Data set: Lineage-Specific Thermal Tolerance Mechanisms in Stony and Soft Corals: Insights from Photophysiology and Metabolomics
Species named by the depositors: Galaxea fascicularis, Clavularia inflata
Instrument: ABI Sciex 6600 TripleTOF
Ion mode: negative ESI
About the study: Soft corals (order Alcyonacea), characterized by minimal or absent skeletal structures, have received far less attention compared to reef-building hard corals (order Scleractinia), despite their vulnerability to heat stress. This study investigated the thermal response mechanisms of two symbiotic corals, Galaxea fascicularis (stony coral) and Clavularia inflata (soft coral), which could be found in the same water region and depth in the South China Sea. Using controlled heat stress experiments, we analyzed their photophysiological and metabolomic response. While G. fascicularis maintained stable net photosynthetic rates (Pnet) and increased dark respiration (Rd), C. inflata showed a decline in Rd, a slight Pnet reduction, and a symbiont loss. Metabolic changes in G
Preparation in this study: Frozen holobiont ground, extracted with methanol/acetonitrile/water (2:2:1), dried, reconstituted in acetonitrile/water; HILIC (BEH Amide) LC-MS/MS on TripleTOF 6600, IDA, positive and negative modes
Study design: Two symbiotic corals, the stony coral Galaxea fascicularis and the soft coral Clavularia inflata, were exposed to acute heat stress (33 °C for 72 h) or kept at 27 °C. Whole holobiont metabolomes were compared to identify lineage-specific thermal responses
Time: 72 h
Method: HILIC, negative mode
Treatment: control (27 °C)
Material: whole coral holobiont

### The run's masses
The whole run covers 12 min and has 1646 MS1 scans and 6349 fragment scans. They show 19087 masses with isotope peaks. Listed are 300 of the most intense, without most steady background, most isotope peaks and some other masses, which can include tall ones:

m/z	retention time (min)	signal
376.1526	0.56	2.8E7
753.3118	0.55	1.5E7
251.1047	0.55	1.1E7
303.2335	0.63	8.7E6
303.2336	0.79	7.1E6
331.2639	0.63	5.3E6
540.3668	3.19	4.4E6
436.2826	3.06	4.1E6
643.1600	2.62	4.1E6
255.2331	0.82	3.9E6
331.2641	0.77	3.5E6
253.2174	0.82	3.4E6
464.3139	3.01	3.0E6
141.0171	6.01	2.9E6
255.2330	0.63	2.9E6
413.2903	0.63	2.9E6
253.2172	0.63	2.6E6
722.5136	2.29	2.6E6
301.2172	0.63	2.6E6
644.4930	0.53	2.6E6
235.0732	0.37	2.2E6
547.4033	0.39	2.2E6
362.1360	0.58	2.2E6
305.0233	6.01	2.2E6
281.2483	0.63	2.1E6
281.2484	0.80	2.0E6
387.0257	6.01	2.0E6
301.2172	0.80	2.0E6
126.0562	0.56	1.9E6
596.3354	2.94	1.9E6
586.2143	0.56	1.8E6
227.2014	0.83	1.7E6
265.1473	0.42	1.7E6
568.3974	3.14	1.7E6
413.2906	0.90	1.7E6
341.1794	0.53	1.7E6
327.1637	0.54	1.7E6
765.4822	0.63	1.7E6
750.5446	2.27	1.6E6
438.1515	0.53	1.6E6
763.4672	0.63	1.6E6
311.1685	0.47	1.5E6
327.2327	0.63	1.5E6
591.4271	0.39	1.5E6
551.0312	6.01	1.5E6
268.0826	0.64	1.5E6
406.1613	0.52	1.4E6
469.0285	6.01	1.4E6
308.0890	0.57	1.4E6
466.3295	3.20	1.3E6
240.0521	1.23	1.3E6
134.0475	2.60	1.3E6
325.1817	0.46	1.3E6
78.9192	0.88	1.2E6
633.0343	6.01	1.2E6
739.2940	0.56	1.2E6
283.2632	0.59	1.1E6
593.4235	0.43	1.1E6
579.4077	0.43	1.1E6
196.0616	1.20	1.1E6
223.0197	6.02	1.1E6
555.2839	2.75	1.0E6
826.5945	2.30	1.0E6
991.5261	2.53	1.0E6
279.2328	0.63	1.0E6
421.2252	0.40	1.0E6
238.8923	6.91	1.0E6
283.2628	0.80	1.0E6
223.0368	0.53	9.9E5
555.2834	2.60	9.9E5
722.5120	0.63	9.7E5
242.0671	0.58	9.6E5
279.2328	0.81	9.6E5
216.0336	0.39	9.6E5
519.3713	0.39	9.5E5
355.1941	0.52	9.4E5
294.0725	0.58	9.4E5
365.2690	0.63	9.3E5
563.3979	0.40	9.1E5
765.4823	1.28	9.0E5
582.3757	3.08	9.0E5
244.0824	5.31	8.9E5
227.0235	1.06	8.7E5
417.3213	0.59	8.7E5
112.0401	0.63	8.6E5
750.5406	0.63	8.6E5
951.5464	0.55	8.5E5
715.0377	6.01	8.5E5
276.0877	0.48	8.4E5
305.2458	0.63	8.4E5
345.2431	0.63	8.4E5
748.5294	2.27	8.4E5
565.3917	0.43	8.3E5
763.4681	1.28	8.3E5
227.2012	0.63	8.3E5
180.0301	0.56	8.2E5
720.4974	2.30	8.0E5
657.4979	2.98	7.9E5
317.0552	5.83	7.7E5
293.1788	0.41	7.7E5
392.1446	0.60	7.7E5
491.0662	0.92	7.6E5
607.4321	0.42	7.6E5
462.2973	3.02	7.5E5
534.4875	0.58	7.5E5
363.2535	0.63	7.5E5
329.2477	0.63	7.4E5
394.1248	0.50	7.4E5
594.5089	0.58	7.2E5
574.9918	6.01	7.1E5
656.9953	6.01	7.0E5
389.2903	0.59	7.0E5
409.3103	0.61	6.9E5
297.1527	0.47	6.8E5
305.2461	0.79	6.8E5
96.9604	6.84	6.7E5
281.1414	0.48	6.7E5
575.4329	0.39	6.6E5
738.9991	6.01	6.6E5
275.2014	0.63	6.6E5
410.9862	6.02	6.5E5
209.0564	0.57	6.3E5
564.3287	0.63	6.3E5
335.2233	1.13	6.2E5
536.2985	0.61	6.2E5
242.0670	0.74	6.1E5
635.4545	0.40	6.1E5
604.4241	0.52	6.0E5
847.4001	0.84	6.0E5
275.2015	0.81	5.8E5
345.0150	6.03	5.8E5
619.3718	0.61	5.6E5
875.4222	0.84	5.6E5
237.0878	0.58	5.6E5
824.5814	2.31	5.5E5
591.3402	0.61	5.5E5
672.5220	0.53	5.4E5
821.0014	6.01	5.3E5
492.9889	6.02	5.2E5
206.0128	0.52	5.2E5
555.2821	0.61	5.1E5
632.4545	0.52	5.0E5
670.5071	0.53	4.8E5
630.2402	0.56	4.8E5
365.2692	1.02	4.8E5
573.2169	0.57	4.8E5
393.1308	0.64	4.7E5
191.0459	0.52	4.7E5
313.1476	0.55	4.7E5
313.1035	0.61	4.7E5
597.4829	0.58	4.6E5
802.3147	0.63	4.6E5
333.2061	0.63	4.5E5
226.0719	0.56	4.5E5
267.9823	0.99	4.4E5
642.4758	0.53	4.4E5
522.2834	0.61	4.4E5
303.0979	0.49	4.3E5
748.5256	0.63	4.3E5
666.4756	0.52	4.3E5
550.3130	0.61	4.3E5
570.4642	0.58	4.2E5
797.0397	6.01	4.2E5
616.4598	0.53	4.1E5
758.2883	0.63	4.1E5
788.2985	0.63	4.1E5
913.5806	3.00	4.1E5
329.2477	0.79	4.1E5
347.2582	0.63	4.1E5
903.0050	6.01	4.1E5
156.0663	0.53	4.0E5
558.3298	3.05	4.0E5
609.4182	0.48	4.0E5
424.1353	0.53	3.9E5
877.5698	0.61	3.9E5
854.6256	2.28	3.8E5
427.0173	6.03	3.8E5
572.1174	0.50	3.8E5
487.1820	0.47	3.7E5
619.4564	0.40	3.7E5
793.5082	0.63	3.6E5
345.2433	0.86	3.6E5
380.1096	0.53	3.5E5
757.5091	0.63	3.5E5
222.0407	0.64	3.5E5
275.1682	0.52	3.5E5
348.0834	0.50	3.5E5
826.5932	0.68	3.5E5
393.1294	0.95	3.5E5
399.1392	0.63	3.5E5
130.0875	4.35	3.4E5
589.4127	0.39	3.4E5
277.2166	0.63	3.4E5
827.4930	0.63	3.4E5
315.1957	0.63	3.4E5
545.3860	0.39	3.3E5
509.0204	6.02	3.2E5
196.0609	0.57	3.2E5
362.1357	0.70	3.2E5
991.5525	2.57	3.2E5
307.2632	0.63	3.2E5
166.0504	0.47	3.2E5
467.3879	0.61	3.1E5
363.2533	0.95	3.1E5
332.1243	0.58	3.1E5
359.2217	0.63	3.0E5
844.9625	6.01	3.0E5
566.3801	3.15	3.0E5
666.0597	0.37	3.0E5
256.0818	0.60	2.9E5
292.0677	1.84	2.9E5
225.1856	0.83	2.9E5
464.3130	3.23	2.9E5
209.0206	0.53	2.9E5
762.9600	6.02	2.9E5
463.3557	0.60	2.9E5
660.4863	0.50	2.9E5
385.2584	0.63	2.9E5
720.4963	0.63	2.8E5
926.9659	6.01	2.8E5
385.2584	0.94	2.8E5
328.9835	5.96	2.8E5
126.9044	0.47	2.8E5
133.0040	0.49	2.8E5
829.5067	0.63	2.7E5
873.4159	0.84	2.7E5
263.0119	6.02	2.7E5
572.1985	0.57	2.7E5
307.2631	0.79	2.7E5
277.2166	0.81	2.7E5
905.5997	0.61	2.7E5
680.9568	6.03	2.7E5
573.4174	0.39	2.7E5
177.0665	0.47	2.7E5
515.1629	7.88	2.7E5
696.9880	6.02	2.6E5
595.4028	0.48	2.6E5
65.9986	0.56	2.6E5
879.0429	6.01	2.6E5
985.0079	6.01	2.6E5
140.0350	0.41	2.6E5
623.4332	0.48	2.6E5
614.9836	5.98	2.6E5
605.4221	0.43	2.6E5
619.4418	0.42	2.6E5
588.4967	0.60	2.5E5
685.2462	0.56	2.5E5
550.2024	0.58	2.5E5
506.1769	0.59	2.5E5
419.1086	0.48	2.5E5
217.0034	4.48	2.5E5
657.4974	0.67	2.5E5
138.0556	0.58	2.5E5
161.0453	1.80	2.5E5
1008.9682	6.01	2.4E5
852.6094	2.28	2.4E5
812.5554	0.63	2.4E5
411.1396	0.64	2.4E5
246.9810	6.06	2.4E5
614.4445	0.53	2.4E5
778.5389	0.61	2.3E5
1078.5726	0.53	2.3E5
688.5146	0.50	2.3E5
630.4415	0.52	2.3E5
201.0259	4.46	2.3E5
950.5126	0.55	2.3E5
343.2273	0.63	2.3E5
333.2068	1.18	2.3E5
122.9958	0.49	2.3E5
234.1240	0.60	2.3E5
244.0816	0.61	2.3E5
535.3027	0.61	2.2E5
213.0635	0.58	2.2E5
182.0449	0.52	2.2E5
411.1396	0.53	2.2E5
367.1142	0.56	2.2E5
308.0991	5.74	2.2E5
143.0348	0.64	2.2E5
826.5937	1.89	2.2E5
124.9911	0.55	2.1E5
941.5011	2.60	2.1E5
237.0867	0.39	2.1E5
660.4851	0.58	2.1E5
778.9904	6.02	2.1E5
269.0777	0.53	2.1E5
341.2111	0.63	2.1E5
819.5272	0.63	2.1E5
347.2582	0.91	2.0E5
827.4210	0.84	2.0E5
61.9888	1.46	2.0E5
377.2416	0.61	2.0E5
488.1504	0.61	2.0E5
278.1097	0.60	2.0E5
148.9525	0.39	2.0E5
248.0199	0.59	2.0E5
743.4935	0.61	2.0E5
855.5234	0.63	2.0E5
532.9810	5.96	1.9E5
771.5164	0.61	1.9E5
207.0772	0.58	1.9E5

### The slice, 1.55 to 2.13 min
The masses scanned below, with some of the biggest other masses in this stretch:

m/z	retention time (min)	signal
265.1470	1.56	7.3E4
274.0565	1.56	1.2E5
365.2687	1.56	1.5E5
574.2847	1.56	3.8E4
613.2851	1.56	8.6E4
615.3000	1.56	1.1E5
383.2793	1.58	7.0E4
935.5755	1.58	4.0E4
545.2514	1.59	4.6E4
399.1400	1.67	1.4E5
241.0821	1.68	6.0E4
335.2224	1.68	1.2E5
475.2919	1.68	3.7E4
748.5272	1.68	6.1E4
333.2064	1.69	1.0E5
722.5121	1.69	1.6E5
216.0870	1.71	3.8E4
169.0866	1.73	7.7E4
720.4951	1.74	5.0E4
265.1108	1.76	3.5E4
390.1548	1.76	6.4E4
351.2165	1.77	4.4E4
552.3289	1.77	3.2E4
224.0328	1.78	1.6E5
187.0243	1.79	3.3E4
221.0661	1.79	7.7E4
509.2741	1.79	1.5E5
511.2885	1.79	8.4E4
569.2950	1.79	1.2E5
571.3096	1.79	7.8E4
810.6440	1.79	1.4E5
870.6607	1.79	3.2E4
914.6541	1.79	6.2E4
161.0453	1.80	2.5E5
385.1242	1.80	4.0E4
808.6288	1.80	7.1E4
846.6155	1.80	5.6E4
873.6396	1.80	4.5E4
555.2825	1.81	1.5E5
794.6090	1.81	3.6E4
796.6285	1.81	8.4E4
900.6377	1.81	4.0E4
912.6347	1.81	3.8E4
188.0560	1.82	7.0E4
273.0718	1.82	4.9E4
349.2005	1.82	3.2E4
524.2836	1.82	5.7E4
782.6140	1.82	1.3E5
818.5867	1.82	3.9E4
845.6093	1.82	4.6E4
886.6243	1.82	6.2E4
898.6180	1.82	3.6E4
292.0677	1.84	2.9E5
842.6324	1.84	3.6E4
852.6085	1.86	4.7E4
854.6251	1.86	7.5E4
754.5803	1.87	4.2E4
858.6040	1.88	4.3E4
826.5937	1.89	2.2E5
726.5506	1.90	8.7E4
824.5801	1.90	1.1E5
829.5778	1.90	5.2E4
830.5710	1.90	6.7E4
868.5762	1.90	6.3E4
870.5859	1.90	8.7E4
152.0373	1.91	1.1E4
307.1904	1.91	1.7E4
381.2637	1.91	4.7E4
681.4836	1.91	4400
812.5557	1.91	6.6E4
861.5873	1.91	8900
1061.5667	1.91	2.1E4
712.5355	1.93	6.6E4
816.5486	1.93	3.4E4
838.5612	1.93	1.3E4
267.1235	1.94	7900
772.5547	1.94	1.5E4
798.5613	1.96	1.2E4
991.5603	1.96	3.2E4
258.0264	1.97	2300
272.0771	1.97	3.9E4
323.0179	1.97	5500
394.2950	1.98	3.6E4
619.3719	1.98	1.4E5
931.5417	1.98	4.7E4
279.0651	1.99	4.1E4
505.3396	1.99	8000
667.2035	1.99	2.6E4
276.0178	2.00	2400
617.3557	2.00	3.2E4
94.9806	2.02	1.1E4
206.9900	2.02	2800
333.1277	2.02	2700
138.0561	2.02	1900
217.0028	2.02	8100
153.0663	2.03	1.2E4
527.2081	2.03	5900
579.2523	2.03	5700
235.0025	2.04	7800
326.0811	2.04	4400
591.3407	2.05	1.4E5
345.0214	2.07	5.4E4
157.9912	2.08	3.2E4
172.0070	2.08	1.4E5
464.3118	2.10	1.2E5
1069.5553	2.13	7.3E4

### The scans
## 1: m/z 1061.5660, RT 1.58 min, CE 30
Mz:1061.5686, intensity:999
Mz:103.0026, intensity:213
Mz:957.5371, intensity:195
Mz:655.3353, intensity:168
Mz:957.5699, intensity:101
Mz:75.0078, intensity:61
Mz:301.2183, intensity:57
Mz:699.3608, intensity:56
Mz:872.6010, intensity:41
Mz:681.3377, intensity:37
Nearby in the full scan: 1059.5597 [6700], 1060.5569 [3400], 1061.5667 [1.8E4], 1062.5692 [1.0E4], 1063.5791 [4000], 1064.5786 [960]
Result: Fragments with one fitting formula: 103.0026 C3H3O4-, 75.0078 C2H3O3-.

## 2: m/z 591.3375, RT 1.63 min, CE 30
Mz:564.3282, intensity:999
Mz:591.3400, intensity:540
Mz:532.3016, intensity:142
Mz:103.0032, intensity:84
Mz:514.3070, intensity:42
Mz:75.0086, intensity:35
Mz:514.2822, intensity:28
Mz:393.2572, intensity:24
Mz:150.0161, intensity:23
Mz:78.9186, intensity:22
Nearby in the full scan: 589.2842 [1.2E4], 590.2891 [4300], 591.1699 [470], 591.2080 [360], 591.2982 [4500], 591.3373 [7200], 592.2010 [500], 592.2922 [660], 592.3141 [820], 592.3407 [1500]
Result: Neutral losses: HCN to 564.3282. Fragments with one fitting formula: 103.0032 C3H3O4-.

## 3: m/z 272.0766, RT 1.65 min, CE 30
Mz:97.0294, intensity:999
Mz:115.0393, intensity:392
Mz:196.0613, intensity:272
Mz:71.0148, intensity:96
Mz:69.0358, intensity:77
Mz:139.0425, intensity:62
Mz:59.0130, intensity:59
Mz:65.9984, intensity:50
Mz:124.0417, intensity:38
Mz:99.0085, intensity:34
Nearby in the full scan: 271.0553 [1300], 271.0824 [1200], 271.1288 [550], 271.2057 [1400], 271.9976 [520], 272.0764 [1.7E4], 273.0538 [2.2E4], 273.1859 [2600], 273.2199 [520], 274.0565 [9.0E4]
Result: Best ion formula, uncertain: C11H14NO7-. A better scan would help confirm this.
Fragment ions:
m/z 59.0130 C2H3O2-
m/z 65.9984 C3NO-
m/z 69.0358 C4H5O-
m/z 71.0148 C3H3O2-
m/z 97.0294 C5H5O2- (C6H9NO5 lost)
m/z 115.0393 C5H7O3- (C6H7NO4 lost)
m/z 196.0613 C9H10NO4- (C2H4O3 lost)

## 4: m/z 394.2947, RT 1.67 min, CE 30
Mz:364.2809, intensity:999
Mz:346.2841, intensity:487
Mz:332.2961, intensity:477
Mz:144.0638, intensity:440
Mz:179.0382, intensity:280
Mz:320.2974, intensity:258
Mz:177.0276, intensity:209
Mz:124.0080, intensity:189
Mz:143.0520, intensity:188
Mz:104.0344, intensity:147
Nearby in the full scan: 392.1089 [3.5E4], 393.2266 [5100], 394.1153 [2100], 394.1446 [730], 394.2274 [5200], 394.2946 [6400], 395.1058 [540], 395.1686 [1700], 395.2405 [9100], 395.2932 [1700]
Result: C23H40NO4-; most likely C23H41NO4 as [M-H]-. No structure assigned. The spectrum may be mixed.

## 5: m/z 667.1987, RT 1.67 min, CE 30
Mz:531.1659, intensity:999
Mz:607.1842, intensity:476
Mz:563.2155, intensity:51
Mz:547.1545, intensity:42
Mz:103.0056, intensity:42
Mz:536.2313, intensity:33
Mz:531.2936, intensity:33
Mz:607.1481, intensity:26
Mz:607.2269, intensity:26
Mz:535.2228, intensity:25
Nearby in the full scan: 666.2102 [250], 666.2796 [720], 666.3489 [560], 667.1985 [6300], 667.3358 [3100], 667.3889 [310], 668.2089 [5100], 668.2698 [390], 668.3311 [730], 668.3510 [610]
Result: Best ion formula, uncertain: C34H35O14-.
Fragment ions:
m/z 547.1545 C30H27O10- (C4H8O4 lost)
m/z 607.1842 C32H31O12- (C2H4O2 lost)
Candidates for C34H36O14 [M-H]-, with the chance of each:
0.13 COC(=O)c1c(O)c2c(c(-c3c4c(c(O)c5c(OC)cc(OC)cc35)COC(C)C4O)c1C=C(OC)C(=O)O)C(OC(C)=O)C(C)OC2
0.04 Dongtinganthracene A, COC(=O)c1c(O)c2c(c(-c3c4c(c(O)c5c(OC)cc(OC)cc35)COC(C)C4OC(C)=O)c1C=C(OC)C(=O)O)C(O)C(C)OC2
0.83 something else

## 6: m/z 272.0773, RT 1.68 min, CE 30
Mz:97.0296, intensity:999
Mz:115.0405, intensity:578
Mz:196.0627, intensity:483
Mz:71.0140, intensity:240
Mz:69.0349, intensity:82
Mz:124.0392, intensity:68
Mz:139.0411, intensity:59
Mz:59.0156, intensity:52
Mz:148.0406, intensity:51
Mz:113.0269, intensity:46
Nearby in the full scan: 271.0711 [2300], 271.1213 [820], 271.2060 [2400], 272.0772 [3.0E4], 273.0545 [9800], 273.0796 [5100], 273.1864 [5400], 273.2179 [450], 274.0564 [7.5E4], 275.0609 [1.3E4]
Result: Best ion formula, uncertain: C11H14NO7-. A better scan would help confirm this.
Fragment ions:
m/z 69.0349 C4H5O-
m/z 71.0140 C3H3O2-
m/z 97.0296 C5H5O2- (C6H9NO5 lost)
m/z 115.0405 C5H7O3- (C6H7NO4 lost)
m/z 124.0392 C6H6NO2- (C5H8O5 lost)
m/z 139.0411 C7H7O3- (C4H7NO4 lost)
m/z 148.0406 C8H6NO2- (C3H8O5 lost)
m/z 196.0627 C9H10NO4- (C2H4O3 lost)

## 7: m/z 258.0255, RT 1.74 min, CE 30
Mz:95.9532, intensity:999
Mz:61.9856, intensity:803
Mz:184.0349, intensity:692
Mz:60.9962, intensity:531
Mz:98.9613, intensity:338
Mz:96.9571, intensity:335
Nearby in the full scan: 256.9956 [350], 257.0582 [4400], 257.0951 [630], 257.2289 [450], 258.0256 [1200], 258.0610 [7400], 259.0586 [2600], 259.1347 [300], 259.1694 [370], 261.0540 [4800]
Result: Likely inorganic or metal-containing ion. The spectrum may be mixed.

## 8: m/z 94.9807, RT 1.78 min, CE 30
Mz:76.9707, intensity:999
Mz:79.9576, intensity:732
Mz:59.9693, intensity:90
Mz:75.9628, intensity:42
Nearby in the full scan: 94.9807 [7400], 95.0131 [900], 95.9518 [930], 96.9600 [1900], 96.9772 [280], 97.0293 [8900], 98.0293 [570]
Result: Likely inorganic or metal-containing ion.

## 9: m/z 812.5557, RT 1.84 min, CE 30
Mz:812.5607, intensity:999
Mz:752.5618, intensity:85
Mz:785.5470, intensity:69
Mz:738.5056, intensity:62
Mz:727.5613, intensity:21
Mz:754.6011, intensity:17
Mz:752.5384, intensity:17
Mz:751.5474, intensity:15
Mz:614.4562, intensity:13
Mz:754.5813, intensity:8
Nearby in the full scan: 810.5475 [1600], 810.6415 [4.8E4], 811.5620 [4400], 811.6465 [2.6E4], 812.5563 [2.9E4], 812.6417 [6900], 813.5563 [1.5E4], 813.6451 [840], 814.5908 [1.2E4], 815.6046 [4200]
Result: Neutral losses: HCN to 785.5470, C2H4O2 to 752.5384.

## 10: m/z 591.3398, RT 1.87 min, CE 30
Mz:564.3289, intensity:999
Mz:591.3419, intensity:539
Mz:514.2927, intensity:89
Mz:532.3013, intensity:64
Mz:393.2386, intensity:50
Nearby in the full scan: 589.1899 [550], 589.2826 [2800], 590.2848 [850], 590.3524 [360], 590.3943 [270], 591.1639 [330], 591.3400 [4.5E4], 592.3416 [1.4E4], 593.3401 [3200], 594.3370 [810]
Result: Neutral losses: HCN to 564.3289. Tentative formulas, best first: C30H47N4O8- 0.09.

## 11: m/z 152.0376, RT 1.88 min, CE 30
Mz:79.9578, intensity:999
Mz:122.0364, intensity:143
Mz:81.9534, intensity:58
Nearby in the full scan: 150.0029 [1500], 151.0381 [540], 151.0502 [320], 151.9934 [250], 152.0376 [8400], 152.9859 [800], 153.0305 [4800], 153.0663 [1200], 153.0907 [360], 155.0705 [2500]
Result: Best ion formula, uncertain: C4H10NO3S-.

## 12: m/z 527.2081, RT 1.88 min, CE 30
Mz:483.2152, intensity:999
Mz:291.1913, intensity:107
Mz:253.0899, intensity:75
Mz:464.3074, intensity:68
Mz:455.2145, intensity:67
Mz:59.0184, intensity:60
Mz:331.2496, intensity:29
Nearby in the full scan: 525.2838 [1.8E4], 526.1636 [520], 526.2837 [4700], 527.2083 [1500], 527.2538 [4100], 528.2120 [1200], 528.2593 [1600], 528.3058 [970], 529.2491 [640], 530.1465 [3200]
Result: Neutral losses: CO2 to 483.2152. The spectrum may be mixed.

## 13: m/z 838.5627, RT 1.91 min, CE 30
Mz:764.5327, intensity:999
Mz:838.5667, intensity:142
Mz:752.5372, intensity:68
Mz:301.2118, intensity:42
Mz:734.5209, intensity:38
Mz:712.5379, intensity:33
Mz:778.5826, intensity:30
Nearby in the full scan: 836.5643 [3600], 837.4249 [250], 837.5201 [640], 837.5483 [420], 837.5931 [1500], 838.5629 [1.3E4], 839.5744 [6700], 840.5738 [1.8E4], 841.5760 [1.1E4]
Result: Best ion formula, uncertain: C46H81NO10P-. A better scan would help confirm this.

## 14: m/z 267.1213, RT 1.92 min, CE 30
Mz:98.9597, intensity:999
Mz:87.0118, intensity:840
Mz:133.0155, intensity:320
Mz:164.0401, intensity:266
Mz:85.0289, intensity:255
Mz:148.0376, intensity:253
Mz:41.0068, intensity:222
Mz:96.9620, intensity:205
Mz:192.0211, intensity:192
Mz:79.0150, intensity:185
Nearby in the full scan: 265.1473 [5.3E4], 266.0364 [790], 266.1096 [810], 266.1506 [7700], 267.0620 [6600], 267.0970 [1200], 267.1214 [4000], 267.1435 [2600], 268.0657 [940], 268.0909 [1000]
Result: Not annotated. The spectrum may be mixed.

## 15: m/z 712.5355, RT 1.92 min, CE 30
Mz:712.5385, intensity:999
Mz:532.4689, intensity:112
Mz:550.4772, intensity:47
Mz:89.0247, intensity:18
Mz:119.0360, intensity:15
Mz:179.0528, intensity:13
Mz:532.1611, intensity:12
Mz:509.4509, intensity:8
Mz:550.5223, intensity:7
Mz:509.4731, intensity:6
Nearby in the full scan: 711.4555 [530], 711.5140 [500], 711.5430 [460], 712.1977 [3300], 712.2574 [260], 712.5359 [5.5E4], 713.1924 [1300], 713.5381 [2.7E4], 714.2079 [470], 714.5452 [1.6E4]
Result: Composition C40H74NO9-; not identified further. Likely class: Sphingolipids.
Fragment ions:
m/z 89.0247 C3H5O3-
m/z 119.0360 C4H7O4-
m/z 532.4689 C34H62NO3- (C6H12O6 lost)
m/z 550.5223 C35H68NO3- (C5H6O6 lost)
m/z 712.5385 precursor

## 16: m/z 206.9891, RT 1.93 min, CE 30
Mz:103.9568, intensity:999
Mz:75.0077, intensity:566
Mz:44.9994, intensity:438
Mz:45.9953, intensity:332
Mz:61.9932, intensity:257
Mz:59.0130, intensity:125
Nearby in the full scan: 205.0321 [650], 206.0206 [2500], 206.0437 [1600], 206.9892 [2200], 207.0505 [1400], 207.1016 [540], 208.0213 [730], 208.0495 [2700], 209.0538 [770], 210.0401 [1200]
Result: Tentative formulas, best first: C5H7N2O3S2- 0.75; C6H8O4PS- 0.22. If right, neutral C5H8N2O3S2, [M-H]-. Assuming C5H7N2O3S2-: fragment formulas: 75.0077 C2H3O3-, 59.0130 C2H3O2-, 44.9994 CHO2-.

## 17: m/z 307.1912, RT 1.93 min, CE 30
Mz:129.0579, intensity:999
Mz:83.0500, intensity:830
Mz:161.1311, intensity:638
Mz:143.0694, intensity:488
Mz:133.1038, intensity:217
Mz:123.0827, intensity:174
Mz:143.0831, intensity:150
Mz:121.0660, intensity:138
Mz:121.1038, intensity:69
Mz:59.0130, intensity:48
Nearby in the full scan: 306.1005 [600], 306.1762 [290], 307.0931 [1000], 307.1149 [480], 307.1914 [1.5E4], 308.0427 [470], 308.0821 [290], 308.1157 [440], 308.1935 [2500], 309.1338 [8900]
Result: Best ion formula, uncertain: C18H27O4-. Some main peaks are unassigned, so the spectrum may be mixed.

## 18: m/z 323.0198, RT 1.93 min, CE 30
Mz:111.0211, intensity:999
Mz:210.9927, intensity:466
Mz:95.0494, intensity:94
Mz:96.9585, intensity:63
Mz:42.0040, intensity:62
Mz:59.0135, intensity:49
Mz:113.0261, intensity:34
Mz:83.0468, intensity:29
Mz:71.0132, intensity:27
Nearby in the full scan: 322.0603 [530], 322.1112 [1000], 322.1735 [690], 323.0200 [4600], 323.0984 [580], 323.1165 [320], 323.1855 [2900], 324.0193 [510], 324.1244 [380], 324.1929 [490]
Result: Composition C9H11N2O9S-; not identified further.
Fragment ions:
m/z 59.0135 C2H3O2-
m/z 95.0494 C6H7O-
m/z 96.9585 HO4S-
m/z 111.0211 C4H3N2O2-
m/z 210.9927 C5H7O7S- (C4H4N2O2 lost)

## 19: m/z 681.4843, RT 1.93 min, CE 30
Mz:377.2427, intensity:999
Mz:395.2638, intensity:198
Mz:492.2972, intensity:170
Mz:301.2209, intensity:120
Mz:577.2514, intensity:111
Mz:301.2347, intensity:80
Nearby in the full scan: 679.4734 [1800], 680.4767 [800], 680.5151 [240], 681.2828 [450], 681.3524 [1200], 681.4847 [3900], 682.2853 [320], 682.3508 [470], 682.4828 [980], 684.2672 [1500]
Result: A weak lead: PA O-36:4, C39H71O7P, [M-H]-.
Fragment ions:
m/z 377.2427 C19H38O5P-

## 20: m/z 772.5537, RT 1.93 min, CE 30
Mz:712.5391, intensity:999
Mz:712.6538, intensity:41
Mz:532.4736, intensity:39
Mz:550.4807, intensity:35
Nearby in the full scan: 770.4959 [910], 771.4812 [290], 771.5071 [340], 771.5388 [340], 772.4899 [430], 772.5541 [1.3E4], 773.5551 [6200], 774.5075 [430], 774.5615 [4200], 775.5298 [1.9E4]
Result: Best ion formula, uncertain: C42H78NO11-.
Fragment ions:
m/z 712.5391 C40H74NO9- (C2H4O2 lost)

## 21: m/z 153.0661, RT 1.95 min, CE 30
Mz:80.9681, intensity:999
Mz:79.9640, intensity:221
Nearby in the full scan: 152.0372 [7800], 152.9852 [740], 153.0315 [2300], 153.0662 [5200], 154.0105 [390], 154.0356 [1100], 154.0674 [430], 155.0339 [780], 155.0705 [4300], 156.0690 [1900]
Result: Best ion formula, uncertain: C7H9N2O2-. A better scan would help confirm this. Some main peaks are unassigned, so the spectrum may be mixed.

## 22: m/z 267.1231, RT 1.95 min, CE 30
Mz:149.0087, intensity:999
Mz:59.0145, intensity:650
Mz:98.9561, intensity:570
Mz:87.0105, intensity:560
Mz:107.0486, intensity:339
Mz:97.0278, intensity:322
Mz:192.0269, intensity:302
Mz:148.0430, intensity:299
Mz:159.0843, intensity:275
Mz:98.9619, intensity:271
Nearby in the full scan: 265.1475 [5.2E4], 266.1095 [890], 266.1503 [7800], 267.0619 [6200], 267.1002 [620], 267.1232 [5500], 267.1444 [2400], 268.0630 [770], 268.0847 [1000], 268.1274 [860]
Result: Best ion formula, uncertain: C14H19O5-. This spectrum alone may not be enough to confirm it. Some main peaks are unassigned, so the spectrum may be mixed. The spectrum may be mixed.

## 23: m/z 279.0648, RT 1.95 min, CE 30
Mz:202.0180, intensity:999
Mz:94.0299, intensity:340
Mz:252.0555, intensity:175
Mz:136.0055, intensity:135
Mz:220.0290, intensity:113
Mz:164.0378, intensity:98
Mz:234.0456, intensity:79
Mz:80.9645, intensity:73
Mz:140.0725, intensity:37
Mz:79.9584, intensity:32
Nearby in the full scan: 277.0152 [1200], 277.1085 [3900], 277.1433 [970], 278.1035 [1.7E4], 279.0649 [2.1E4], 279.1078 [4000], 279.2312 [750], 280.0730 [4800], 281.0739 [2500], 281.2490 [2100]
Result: Best ion formula, uncertain: C9H15N2O6S-.
Fragment ions:
m/z 80.9645 HO3S- (C9H14N2O3 lost)
m/z 94.0299 C5H4NO- (C4H11NO5S lost)
m/z 136.0055 C3H6NO3S- (C6H9NO3 lost)
m/z 164.0378 C5H10NO3S- (C4H5NO3 lost)
m/z 202.0180 C7H8NO4S- (C2H7NO2 lost)
m/z 220.0290 C7H10NO5S- (C2H5NO lost)
m/z 234.0456 C8H12NO5S- (CH3NO lost)
m/z 252.0555 C8H14NO6S- (HCN lost)

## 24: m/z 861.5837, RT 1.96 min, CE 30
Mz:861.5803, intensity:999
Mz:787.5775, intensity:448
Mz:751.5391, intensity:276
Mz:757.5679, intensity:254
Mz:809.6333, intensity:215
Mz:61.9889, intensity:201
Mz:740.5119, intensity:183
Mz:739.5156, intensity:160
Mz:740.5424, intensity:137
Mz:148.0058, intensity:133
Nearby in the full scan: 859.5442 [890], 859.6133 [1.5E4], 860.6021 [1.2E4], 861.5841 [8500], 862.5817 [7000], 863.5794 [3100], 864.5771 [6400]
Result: Neutral losses: C2H2O3 to 787.5775.

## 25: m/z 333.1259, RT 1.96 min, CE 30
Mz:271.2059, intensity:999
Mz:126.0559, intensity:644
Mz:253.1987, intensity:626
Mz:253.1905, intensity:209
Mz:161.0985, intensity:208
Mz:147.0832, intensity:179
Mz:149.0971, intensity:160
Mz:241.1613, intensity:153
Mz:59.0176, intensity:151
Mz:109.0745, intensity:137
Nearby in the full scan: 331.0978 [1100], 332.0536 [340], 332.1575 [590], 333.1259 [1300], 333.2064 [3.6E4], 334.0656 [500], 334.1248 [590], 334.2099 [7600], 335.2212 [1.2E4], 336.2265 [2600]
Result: No confident match or formula. The spectrum may be mixed.

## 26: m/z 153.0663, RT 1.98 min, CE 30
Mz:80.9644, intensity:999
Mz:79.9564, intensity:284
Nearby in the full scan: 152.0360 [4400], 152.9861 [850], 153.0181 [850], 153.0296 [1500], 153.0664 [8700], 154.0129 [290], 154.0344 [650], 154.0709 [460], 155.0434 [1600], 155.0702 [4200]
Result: Best ion formula, uncertain: C7H9N2O2-. A better scan would help confirm this. Some main peaks are unassigned, so the spectrum may be mixed.

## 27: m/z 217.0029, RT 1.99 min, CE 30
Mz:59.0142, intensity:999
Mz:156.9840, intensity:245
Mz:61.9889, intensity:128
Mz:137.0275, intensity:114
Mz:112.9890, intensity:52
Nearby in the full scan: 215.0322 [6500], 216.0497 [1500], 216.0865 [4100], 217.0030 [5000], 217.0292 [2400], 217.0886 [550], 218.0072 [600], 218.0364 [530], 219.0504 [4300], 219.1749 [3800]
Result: Fragments with one fitting formula: 59.0142 C2H3O2-. Tentative formulas, best first: C5H5N4O4S- 0.85.

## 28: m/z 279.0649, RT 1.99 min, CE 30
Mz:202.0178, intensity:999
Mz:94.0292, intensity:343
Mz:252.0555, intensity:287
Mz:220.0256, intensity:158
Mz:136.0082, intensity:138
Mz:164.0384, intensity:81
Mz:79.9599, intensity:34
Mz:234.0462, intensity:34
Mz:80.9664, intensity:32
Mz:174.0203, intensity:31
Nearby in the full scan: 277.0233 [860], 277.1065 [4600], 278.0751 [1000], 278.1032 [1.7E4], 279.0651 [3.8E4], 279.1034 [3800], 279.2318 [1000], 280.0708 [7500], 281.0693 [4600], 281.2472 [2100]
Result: Best ion formula, uncertain: C9H15N2O6S-.
Fragment ions:
m/z 94.0292 C5H4NO- (C4H11NO5S lost)
m/z 136.0082 C3H6NO3S- (C6H9NO3 lost)
m/z 164.0384 C5H10NO3S- (C4H5NO3 lost)
m/z 202.0178 C7H8NO4S- (C2H7NO2 lost)
m/z 252.0555 C8H14NO6S- (HCN lost)

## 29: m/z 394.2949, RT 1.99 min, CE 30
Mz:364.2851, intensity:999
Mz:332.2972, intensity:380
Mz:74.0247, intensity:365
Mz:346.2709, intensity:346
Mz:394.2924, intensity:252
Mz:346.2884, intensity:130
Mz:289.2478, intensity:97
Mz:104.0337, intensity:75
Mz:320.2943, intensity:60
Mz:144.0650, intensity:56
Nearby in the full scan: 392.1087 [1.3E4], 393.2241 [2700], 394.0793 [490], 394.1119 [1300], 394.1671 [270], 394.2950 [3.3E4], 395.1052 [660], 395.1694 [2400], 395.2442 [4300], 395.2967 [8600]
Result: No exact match. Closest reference: FA 18:1 amide of serine ([M-H]- 368.2806), shifted by +26.0157 (+C2H2). Formula C23H41NO4, [M-H]-. Most simply C2H2 more (two carbons and a double bond), position undetermined.
Fragment ions:
m/z 74.0247 C2H4NO2-
m/z 104.0337 C3H6NO3-
m/z 320.2943 C21H38NO- (C2H2O3 lost)
m/z 332.2972 C22H38NO- (CH2O3 lost)
m/z 364.2851 C22H38NO3- (CH2O lost)
m/z 394.2924 precursor

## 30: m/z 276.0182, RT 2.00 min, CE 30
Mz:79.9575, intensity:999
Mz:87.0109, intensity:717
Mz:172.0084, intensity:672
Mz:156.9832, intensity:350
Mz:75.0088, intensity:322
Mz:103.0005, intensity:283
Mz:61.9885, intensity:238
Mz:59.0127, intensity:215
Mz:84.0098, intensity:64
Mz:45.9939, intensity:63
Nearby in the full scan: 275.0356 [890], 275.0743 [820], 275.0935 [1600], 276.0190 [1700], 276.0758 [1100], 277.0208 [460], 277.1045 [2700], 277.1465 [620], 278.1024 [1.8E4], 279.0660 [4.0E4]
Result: Fragments with one fitting formula: 84.0098 C3H2NO2-, 75.0088 C2H3O3-, 59.0127 C2H3O2-.

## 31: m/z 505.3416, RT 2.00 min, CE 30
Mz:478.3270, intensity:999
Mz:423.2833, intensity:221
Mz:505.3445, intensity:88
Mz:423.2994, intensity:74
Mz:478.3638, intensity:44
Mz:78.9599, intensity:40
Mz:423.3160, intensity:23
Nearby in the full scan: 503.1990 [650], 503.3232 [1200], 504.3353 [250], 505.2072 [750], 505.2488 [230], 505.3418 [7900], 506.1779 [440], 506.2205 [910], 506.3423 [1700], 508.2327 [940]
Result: Tentative formulas, best first: C32H45N2O3- 0.26.

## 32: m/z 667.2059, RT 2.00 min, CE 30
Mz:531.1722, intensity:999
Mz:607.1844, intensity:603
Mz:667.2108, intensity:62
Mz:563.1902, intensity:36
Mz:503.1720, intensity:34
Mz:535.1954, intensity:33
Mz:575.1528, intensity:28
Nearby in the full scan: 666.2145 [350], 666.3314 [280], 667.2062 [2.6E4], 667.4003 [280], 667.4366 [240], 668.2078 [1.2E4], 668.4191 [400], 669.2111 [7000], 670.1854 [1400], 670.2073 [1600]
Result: Best ion formula, uncertain: C34H35O14-.

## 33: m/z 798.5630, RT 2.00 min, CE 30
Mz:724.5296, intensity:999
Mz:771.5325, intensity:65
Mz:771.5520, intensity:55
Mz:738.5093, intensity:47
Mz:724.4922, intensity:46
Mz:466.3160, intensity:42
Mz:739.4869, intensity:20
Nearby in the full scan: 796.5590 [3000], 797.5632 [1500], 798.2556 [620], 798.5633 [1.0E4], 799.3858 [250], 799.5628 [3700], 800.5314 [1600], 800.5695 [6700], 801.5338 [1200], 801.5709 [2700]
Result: Composition C44H81NO9P-; not identified further.
Fragment ions:
m/z 466.3160 C26H44NO6-
m/z 724.4922 C40H71NO8P- (C4H10O lost)
m/z 738.5093 C41H73NO8P- (C3H8O lost)
m/z 771.5520 C43H80O9P- (HCN lost)

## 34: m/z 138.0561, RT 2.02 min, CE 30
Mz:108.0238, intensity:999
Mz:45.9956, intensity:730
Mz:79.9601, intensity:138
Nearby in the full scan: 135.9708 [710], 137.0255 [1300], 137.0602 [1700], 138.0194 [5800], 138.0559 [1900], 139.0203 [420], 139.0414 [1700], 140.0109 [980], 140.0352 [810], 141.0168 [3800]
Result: Best ion formula, uncertain: C7H8NO2-. A better scan would help confirm this. Some main peaks are unassigned, so the spectrum may be mixed. The spectrum may be mixed.

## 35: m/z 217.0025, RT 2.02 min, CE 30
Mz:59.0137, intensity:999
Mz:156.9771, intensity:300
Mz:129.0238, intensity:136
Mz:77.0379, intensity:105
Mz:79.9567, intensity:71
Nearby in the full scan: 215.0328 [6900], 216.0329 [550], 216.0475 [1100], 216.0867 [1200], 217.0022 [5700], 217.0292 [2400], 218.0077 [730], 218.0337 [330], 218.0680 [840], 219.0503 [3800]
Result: Fragments with one fitting formula: 59.0137 C2H3O2-. Tentative formulas, best first: C5H5N4O4S- 0.46.

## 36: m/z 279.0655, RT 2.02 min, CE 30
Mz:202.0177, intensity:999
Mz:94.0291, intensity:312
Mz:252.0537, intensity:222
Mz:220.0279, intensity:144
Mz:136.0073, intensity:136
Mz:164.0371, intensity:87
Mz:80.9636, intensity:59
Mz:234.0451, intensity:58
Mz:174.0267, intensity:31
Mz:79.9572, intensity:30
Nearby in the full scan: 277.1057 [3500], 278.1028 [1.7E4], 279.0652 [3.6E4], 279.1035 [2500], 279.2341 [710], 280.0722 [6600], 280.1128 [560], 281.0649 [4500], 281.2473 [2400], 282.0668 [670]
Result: Best ion formula, uncertain: C9H15N2O6S-.
Fragment ions:
m/z 80.9636 HO3S- (C9H14N2O3 lost)
m/z 94.0291 C5H4NO- (C4H11NO5S lost)
m/z 136.0073 C3H6NO3S- (C6H9NO3 lost)
m/z 164.0371 C5H10NO3S- (C4H5NO3 lost)
m/z 202.0177 C7H8NO4S- (C2H7NO2 lost)
m/z 220.0279 C7H10NO5S- (C2H5NO lost)
m/z 234.0451 C8H12NO5S- (CH3NO lost)
m/z 252.0537 C8H14NO6S- (HCN lost)

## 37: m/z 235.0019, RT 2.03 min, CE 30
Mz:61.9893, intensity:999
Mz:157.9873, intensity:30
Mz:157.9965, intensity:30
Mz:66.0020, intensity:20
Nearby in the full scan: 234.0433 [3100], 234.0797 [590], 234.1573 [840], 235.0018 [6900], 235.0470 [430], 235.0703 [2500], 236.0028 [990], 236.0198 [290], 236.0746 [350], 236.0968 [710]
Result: Tentative formulas, best first: C6H7N2O6S- 0.52.

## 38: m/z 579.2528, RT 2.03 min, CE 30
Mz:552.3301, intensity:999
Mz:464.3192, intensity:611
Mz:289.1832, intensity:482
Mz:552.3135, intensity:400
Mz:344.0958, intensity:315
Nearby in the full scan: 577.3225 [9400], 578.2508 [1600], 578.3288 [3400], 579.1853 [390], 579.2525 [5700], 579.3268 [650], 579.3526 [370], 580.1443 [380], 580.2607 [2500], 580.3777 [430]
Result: Best ion formula, uncertain: C27H44ClO11-. Another ion of the same compound would help confirm this. Some main peaks are unassigned, so the spectrum may be mixed.

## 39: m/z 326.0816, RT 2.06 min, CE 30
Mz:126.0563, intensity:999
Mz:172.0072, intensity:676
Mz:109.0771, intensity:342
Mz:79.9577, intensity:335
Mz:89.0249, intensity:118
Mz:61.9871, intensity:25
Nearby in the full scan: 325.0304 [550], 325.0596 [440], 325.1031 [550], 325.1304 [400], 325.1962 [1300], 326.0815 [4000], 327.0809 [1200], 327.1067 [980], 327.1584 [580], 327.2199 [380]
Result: Tentative formulas, best first: C13H16N3O5S- 0.80. Assuming C13H16N3O5S-: fragment formulas: 172.0072 C6H6NO3S-, 126.0563 C6H8NO2-, 109.0771 C6H9N2-, 89.0249 C3H5O3-.

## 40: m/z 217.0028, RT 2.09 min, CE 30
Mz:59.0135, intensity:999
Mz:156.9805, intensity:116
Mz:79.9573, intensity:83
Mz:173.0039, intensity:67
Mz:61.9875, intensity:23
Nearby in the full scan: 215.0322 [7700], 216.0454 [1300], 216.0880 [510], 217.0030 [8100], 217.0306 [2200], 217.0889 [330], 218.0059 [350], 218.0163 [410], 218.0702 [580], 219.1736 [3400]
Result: Formula only (level 4): ion C5H5N4O4S-; adduct uncertain.
Fragment ions:
m/z 59.0135 C2H3O2- (C3H2N4O2S lost)

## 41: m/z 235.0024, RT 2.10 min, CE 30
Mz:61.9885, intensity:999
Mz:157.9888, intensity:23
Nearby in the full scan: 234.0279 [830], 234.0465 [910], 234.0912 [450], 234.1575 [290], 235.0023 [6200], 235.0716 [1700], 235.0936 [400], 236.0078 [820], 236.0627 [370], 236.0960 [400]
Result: Tentative formulas, best first: C6H7N2O6S- 0.75.

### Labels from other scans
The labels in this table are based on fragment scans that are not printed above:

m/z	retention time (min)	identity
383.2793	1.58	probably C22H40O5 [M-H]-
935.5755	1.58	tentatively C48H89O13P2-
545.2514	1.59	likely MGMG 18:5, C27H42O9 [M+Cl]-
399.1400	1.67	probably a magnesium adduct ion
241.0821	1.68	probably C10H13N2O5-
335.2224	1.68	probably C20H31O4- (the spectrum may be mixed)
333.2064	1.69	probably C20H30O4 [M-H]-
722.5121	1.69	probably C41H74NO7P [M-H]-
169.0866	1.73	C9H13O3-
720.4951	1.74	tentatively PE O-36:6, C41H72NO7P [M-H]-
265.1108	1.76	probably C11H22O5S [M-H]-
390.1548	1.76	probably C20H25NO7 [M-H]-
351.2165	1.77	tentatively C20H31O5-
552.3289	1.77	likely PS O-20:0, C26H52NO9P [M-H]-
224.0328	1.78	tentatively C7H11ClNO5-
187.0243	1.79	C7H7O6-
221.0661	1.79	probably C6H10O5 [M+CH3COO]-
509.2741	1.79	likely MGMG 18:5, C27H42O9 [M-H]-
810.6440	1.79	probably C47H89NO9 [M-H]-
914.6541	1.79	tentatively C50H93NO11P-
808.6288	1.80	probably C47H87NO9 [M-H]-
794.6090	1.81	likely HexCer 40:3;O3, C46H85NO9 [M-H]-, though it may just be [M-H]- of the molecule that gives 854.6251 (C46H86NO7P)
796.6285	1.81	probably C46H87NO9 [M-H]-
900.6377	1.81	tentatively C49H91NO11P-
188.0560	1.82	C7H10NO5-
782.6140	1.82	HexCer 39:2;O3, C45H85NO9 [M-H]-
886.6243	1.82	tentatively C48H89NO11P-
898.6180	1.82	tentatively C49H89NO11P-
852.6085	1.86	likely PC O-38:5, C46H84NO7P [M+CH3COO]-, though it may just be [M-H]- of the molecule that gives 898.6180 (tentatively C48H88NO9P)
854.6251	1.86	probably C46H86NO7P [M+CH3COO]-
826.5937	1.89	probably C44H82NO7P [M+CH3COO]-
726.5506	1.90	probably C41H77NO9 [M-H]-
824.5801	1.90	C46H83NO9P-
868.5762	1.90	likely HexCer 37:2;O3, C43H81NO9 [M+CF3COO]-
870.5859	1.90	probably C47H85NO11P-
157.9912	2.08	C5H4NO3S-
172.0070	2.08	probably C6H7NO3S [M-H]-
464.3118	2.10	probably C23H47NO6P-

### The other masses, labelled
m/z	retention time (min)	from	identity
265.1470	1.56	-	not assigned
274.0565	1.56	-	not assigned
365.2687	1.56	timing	probably [M-H-H2O]- of the molecule that gives 383.2793 (C22H40O5)
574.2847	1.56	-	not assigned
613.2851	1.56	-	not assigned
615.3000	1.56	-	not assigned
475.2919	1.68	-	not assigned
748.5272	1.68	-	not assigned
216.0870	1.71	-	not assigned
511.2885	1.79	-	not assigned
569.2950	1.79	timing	probably [M+CH3COO]- of the molecule that gives 509.2741 (likely MGMG 18:5)
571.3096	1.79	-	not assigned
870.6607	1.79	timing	probably [M+CH3COO]- of the molecule that gives 810.6440 (C47H89NO9)
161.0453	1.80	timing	probably [M-H]- of the molecule that gives 221.0661 (C6H10O5)
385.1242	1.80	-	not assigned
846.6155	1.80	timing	probably [M+Cl]- of the molecule that gives 810.6440 (C47H89NO9)
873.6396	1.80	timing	probably [M+NO3]- of the molecule that gives 810.6440 (C47H89NO9)
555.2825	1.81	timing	probably [M+HCOO]- of the molecule that gives 509.2741 (likely MGMG 18:5)
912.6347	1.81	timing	probably [M+CH3COO]- of the molecule that gives 898.6180 (tentatively C48H88NO9P)
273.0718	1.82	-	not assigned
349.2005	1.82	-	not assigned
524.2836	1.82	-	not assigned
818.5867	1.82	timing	probably [M+Cl]- of the molecule that gives 782.6140 (HexCer 39:2;O3)
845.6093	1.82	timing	probably [M+NO3]- of the molecule that gives 782.6140 (HexCer 39:2;O3)
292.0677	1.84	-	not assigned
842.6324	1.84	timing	probably [M+CH3COO]- of the molecule that gives 782.6140 (HexCer 39:2;O3)
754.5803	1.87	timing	probably [M-H]- of the molecule that gives 868.5762 (likely HexCer 37:2;O3)
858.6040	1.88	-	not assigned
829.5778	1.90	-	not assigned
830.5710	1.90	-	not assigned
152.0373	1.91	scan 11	tentatively C4H10NO3S-
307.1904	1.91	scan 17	tentatively C18H27O4- (the spectrum may be mixed)
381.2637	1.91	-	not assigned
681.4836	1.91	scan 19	tentatively PA O-36:4, C39H71O7P [M-H]-
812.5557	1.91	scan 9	not assigned
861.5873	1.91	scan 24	not assigned
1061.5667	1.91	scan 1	not assigned
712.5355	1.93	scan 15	C40H74NO9-
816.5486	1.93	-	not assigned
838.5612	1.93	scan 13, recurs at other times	tentatively C46H81NO10P- (perhaps background, or a peak's tail)
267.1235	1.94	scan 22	tentatively C14H19O5- (the spectrum may be mixed)
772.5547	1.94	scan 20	tentatively C42H78NO11-
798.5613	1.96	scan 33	C44H81NO9P-
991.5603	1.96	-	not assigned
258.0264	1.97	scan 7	probably an inorganic or metal-containing ion
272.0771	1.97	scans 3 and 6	tentatively C11H14NO7-
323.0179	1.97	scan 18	C9H11N2O9S-
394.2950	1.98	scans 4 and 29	probably C23H41NO4 [M-H]- (the spectrum may be mixed)
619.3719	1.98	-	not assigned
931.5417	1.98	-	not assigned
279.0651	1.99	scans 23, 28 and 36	tentatively C9H15N2O6S-
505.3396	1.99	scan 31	not assigned
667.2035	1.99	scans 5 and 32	tentatively C34H35O14-
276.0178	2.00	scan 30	not assigned
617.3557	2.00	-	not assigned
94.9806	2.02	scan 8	probably an inorganic or metal-containing ion
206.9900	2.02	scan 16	not assigned
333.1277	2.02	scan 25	not assigned
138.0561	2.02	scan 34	tentatively C7H8NO2- (the spectrum may be mixed)
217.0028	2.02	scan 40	C5H5N4O4S-
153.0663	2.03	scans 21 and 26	tentatively C7H9N2O2- (the spectrum may be mixed)
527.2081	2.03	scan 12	not assigned
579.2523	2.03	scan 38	tentatively C27H44ClO11- (the spectrum may be mixed)
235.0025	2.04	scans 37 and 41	not assigned
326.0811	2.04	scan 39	not assigned
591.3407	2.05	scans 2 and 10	not assigned
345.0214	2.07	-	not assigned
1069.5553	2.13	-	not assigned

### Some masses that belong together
- At 1.58 min, 2 masses probably come from one molecule, C22H40O5: 383.2793 [M-H]- and 365.2687 [M-H-H2O]-.
- At 1.79 min, 3 masses probably come from one molecule, likely MGMG 18:5 (C27H42O9): 509.2741 [M-H]-, 555.2825 [M+HCOO]- and 569.2950 [M+CH3COO]-.
- At 1.79 min, 4 masses probably come from one molecule, C47H89NO9: 810.6440 [M-H]-, 870.6607 [M+CH3COO]-, 846.6155 [M+Cl]- and 873.6396 [M+NO3]-.
- At 1.79 min, 2 masses probably come from one molecule, C6H10O5: 221.0661 [M+CH3COO]- and 161.0453 [M-H]-.
- At 1.82 min, 4 masses probably come from one molecule, HexCer 39:2;O3 (C45H85NO9): 782.6140 [M-H]-, 842.6324 [M+CH3COO]-, 818.5867 [M+Cl]- and 845.6093 [M+NO3]-.
- At 1.82 min, 2 masses probably come from one molecule, C48H88NO9P: 898.6180 [M+HCOO]- and 912.6347 [M+CH3COO]-.
- At 1.90 min, 2 masses probably come from one molecule, likely HexCer 37:2;O3 (C43H81NO9): 868.5762 [M+CF3COO]- and 754.5803 [M-H]-.